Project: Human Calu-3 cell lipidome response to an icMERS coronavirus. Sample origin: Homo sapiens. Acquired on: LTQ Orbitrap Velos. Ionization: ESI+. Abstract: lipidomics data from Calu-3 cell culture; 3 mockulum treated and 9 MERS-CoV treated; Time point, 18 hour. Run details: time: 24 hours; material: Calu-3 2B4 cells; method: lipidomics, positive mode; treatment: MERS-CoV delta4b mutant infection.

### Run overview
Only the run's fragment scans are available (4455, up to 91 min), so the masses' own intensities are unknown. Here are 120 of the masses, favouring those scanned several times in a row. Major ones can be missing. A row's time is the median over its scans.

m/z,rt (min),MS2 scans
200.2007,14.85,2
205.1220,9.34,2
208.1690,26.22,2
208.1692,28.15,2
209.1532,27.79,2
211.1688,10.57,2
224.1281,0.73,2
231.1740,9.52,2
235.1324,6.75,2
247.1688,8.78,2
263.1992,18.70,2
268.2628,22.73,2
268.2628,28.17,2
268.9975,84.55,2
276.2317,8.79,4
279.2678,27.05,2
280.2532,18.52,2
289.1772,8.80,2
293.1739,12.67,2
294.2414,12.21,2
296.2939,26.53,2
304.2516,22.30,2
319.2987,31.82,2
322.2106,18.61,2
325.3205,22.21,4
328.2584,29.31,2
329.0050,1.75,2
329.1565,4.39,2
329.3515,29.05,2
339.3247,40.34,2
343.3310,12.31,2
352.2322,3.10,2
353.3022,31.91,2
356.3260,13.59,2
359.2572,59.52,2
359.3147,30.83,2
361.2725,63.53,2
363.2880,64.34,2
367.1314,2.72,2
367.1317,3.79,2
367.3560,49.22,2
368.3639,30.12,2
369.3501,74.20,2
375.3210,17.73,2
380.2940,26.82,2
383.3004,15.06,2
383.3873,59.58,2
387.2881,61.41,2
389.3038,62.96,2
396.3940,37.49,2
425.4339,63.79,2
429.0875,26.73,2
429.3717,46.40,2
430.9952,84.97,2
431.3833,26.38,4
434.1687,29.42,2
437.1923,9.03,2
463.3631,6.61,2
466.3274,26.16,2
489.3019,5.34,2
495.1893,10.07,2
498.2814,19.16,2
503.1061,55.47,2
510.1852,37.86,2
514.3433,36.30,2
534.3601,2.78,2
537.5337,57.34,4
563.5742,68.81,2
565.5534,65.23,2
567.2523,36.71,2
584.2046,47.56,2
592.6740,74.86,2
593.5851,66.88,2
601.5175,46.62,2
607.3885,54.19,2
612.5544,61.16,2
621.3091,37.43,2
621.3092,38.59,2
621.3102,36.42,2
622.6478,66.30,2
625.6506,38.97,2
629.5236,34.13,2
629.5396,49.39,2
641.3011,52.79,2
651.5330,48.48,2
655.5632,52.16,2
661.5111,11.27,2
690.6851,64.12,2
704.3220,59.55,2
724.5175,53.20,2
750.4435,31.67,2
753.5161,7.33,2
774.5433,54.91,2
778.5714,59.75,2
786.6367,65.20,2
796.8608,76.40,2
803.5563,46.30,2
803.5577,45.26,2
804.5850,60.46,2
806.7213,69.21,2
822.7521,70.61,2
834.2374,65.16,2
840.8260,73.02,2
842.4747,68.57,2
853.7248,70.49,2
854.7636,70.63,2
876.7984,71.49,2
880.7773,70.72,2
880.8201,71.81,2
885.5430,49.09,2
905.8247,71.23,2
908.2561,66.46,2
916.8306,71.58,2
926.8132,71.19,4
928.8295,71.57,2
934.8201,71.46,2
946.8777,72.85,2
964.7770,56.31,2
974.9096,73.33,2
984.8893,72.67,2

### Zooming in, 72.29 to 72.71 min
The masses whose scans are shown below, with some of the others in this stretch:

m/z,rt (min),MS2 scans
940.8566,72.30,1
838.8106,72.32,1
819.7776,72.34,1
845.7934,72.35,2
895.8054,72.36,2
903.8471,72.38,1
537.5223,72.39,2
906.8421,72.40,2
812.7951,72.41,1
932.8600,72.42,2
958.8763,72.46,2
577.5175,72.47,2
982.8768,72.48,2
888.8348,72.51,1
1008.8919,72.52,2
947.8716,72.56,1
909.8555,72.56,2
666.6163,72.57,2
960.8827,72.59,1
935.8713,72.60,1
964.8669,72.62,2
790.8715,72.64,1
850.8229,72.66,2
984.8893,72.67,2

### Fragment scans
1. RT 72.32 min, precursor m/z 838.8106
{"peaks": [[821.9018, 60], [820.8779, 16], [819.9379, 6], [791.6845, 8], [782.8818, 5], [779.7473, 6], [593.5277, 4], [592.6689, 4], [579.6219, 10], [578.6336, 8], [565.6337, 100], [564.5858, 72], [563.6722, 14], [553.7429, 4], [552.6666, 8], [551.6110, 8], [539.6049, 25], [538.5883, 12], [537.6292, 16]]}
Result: Tentative composition C53H106NO5+. What was isolated is the M+2 isotope of that ion.

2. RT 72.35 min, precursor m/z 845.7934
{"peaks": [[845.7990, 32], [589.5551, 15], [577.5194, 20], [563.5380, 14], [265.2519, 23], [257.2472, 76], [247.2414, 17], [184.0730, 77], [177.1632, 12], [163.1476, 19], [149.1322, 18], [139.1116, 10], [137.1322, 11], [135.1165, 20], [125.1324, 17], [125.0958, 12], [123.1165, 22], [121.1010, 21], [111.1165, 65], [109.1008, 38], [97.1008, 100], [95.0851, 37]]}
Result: Small ions: 163.1476 C12H19+, 149.1322 C11H17+, 139.1116 C9H15O+, 137.1322 C10H17+, 135.1165 C10H15+, 125.1324 C9H17+, 125.0958 C8H13O+, 123.1165 C9H15+, 121.1010 C9H13+, 111.1165 C8H15+, 109.1008 C8H13+, 97.1008 C7H13+, 95.0851 C7H11+.

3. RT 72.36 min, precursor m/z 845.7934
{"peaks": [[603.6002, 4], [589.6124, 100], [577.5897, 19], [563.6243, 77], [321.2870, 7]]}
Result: Tentative composition C55H105O5+. This scan alone may not settle the call.

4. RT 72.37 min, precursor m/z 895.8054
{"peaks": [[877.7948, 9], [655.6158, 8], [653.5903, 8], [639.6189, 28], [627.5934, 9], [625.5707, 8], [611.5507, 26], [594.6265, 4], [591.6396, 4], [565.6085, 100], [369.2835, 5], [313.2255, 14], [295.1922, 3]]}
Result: Composition C59H107O5+; not identified further. This scan alone may not settle the call.

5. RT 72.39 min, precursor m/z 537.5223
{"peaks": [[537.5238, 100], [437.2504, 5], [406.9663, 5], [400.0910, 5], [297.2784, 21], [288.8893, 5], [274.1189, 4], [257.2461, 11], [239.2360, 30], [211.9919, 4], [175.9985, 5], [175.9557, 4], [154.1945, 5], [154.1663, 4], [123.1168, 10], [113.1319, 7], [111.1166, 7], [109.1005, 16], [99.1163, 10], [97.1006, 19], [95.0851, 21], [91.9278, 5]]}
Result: Tentative composition C35H69O3+.
Fragment ions:
  95.0851 C7H11+
  97.1006 C7H13+
  99.1163 C7H15+
  109.1005 C8H13+
  111.1166 C8H15+
  113.1319 C8H17+
  123.1168 C9H15+
  239.2360 C16H31O+
  257.2461 C16H33O2+
  297.2784 C19H37O2+
  537.5238 C35H69O3+ (precursor)

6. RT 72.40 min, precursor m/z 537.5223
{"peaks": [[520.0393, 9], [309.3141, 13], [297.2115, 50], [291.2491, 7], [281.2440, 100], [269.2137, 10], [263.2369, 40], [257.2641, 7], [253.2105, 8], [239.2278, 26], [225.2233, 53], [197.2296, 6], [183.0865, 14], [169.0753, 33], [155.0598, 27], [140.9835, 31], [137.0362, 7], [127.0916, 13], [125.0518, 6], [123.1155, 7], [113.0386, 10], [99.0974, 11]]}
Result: Small ions: 113.0386 C9H5+.

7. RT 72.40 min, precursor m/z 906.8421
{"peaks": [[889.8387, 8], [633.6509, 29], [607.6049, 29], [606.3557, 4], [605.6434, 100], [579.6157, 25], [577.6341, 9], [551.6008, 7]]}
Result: Tentative composition C57H112NO6+. This scan alone may not settle the call.
Fragment ions:
  633.6509 C43H85O2+

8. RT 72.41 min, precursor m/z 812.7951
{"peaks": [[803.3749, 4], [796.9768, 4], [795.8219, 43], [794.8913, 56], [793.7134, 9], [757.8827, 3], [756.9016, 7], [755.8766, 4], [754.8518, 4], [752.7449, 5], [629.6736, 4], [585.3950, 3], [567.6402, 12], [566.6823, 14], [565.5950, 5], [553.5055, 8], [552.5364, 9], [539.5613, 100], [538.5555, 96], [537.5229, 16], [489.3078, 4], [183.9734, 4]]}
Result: Tentative composition C51H104NO5+. What was isolated is the M+2 isotope of that ion.

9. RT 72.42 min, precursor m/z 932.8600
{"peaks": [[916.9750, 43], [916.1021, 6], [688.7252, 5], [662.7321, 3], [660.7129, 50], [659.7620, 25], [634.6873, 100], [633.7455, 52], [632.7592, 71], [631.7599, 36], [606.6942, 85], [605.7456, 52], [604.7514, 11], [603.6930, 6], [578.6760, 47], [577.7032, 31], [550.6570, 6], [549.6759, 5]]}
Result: Tentative composition C59H114NO6+.

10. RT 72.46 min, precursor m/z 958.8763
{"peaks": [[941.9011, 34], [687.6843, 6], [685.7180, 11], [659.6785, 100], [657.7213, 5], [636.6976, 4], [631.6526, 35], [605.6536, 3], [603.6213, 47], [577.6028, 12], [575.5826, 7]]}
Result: Tentative composition C61H116NO6+. This scan alone may not settle the call.

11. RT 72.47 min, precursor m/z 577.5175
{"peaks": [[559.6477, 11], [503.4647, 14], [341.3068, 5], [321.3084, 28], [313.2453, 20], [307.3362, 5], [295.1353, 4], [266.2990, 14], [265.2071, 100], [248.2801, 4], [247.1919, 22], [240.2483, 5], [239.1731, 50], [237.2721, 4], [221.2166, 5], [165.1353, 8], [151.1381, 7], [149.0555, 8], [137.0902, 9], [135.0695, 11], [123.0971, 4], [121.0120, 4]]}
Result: Composition C37H69O4+; not identified further. This scan alone may not settle the call.

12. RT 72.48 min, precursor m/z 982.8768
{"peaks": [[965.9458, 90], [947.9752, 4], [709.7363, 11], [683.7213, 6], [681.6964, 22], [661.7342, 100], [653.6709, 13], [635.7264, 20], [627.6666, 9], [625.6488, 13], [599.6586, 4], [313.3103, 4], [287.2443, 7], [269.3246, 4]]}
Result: Tentative composition C63H116NO6+.

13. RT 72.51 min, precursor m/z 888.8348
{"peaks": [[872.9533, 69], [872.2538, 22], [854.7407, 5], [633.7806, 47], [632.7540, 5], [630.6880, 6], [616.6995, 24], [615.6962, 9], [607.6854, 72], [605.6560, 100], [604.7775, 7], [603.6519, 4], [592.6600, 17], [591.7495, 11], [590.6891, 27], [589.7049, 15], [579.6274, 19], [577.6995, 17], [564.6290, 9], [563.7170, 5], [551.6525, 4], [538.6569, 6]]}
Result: Tentative composition C57H110NO5+.

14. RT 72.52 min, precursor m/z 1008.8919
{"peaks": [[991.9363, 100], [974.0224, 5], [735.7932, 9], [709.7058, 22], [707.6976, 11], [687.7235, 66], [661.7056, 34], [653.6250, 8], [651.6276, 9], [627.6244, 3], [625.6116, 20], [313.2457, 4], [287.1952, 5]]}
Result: Tentative composition C65H118NO6+. This scan alone may not settle the call.
Fragment ions:
  625.6116 C40H81O4+
  651.6276 C42H83O4+
  709.7058 C46H93O4+
  735.7932 C50H103O2+

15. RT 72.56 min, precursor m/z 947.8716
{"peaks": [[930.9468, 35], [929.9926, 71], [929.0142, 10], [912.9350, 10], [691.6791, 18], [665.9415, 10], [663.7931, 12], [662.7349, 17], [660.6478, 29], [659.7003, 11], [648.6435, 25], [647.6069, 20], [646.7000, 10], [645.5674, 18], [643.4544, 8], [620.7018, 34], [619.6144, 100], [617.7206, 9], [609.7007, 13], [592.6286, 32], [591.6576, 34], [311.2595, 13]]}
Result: Tentative composition C59H115N2O6+. Another ion of the same compound would help confirm this.

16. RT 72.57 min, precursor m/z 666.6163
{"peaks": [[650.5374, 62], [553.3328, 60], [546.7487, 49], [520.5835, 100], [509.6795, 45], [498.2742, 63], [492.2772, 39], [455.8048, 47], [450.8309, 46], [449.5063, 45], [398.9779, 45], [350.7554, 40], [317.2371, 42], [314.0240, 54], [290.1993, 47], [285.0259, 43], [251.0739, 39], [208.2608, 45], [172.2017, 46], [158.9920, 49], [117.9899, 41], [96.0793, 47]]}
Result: Composition C45H80NO2+; not identified further. This scan alone may not settle the call.

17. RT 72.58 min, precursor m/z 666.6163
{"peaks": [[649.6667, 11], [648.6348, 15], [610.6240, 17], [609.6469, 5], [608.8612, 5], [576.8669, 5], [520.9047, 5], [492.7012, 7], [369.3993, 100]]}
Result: Tentative composition C45H80NO2+. This scan alone may not settle the call.

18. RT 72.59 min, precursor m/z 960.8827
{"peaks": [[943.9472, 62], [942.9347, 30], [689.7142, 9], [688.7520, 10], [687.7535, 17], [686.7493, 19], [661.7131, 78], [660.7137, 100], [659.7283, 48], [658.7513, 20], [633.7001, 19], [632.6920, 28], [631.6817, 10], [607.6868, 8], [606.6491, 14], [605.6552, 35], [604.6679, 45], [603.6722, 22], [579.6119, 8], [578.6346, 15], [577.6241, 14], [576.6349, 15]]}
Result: Tentative composition C61H116NO6+. What was isolated is the M+2 isotope of that ion.

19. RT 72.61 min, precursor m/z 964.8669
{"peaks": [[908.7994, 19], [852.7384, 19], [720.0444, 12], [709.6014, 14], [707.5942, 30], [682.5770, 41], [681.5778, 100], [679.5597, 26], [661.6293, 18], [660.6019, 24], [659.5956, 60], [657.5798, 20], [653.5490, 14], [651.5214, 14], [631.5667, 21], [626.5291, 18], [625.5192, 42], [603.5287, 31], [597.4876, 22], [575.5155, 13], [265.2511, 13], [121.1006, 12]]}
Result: Tentative composition C63H114NO5+. This scan alone may not settle the call.
Fragment ions:
  121.1006 C9H13+
  265.2511 C18H33O+
  575.5155 C41H67O+
  597.4876 C39H65O4+
  625.5192 C41H69O4+
  631.5667 C41H75O4+
  651.5214 C42H69NO4+•
  653.5490 C43H73O4+
  657.5798 C43H77O4+
  659.5956 C43H79O4+
  661.6293 C47H81O+
  681.5778 C45H77O4+
  682.5770 C44H76NO4+
  707.5942 C47H79O4+
  709.6014 C46H79NO4+•

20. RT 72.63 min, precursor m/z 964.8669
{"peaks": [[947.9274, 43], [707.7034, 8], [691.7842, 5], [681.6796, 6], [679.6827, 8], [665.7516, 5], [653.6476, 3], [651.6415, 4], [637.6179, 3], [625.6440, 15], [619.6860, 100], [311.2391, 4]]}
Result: Tentative composition C63H114NO5+. This scan alone may not settle the call.

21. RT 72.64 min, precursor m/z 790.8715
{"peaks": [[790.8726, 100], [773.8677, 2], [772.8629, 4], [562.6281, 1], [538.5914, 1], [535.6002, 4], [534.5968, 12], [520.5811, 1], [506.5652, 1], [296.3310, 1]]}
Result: Tentatively N,N-dioctadecyloctadecan-1-amine oxide, CCCCCCCCCCCCCCCCCC[N+]([O-])(CCCCCCCCCCCCCCCCCC)CCCCCCCCCCCCCCCCCC or a related isomer (C54H111NO, [M+H]+).
Fragment ions:
  296.3310 C20H42N+
  506.5652 C35H72N+
  520.5811 C36H74N+
  534.5968 C37H76N+
  538.5914 C36H76NO+
  562.6281 C39H80N+
  772.8629 C54H110N+ (H2O lost)
  790.8726 C54H112NO+ (precursor)

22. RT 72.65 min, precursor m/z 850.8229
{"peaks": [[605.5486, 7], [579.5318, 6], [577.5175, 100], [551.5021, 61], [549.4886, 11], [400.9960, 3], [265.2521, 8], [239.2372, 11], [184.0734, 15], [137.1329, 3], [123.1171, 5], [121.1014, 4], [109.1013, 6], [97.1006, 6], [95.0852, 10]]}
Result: Tentative composition C54H108NO5+. This scan alone may not settle the call.

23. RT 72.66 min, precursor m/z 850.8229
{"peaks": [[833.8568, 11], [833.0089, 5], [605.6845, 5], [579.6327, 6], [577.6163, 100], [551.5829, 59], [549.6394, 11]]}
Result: Tentative composition C54H108NO5+. This scan alone may not settle the call.

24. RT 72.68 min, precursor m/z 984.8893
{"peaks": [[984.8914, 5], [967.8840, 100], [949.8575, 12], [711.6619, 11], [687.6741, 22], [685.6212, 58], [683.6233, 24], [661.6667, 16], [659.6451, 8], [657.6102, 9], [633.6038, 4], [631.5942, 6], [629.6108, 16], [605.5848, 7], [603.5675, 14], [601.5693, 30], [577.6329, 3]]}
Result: Tentative composition C63H118NO6+.

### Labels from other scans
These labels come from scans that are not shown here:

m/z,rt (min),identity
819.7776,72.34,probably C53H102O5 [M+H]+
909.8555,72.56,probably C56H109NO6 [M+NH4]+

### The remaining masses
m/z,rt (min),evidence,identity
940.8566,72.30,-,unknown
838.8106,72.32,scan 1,perhaps an isotope peak of C53H106NO5+
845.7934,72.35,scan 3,tentatively C55H105O5+
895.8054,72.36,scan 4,probably C59H107O5+
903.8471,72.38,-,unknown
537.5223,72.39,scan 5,tentatively C35H69O3+
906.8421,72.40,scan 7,tentatively C57H112NO6+
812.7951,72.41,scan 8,perhaps an isotope peak of C51H104NO5+
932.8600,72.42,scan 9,tentatively C59H114NO6+
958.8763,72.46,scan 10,tentatively C61H116NO6+
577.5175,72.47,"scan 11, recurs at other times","probably C37H69O4+ (perhaps background, or a peak's tail)"
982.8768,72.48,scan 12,tentatively C63H116NO6+
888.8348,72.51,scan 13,tentatively C57H110NO5+
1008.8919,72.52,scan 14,tentatively C65H118NO6+
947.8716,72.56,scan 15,tentatively C59H115N2O6+
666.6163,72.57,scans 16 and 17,probably C45H80NO2+
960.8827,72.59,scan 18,perhaps an isotope peak of C61H116NO6+
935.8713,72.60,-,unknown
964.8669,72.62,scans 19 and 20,tentatively C63H114NO5+
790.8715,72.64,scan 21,"tentatively N,N-dioctadecyloctadecan-1-amine oxide or an isomer, C54H111NO [M+H]+, usually a lab contaminant"
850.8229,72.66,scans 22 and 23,tentatively C54H108NO5+
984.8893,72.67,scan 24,tentatively C63H118NO6+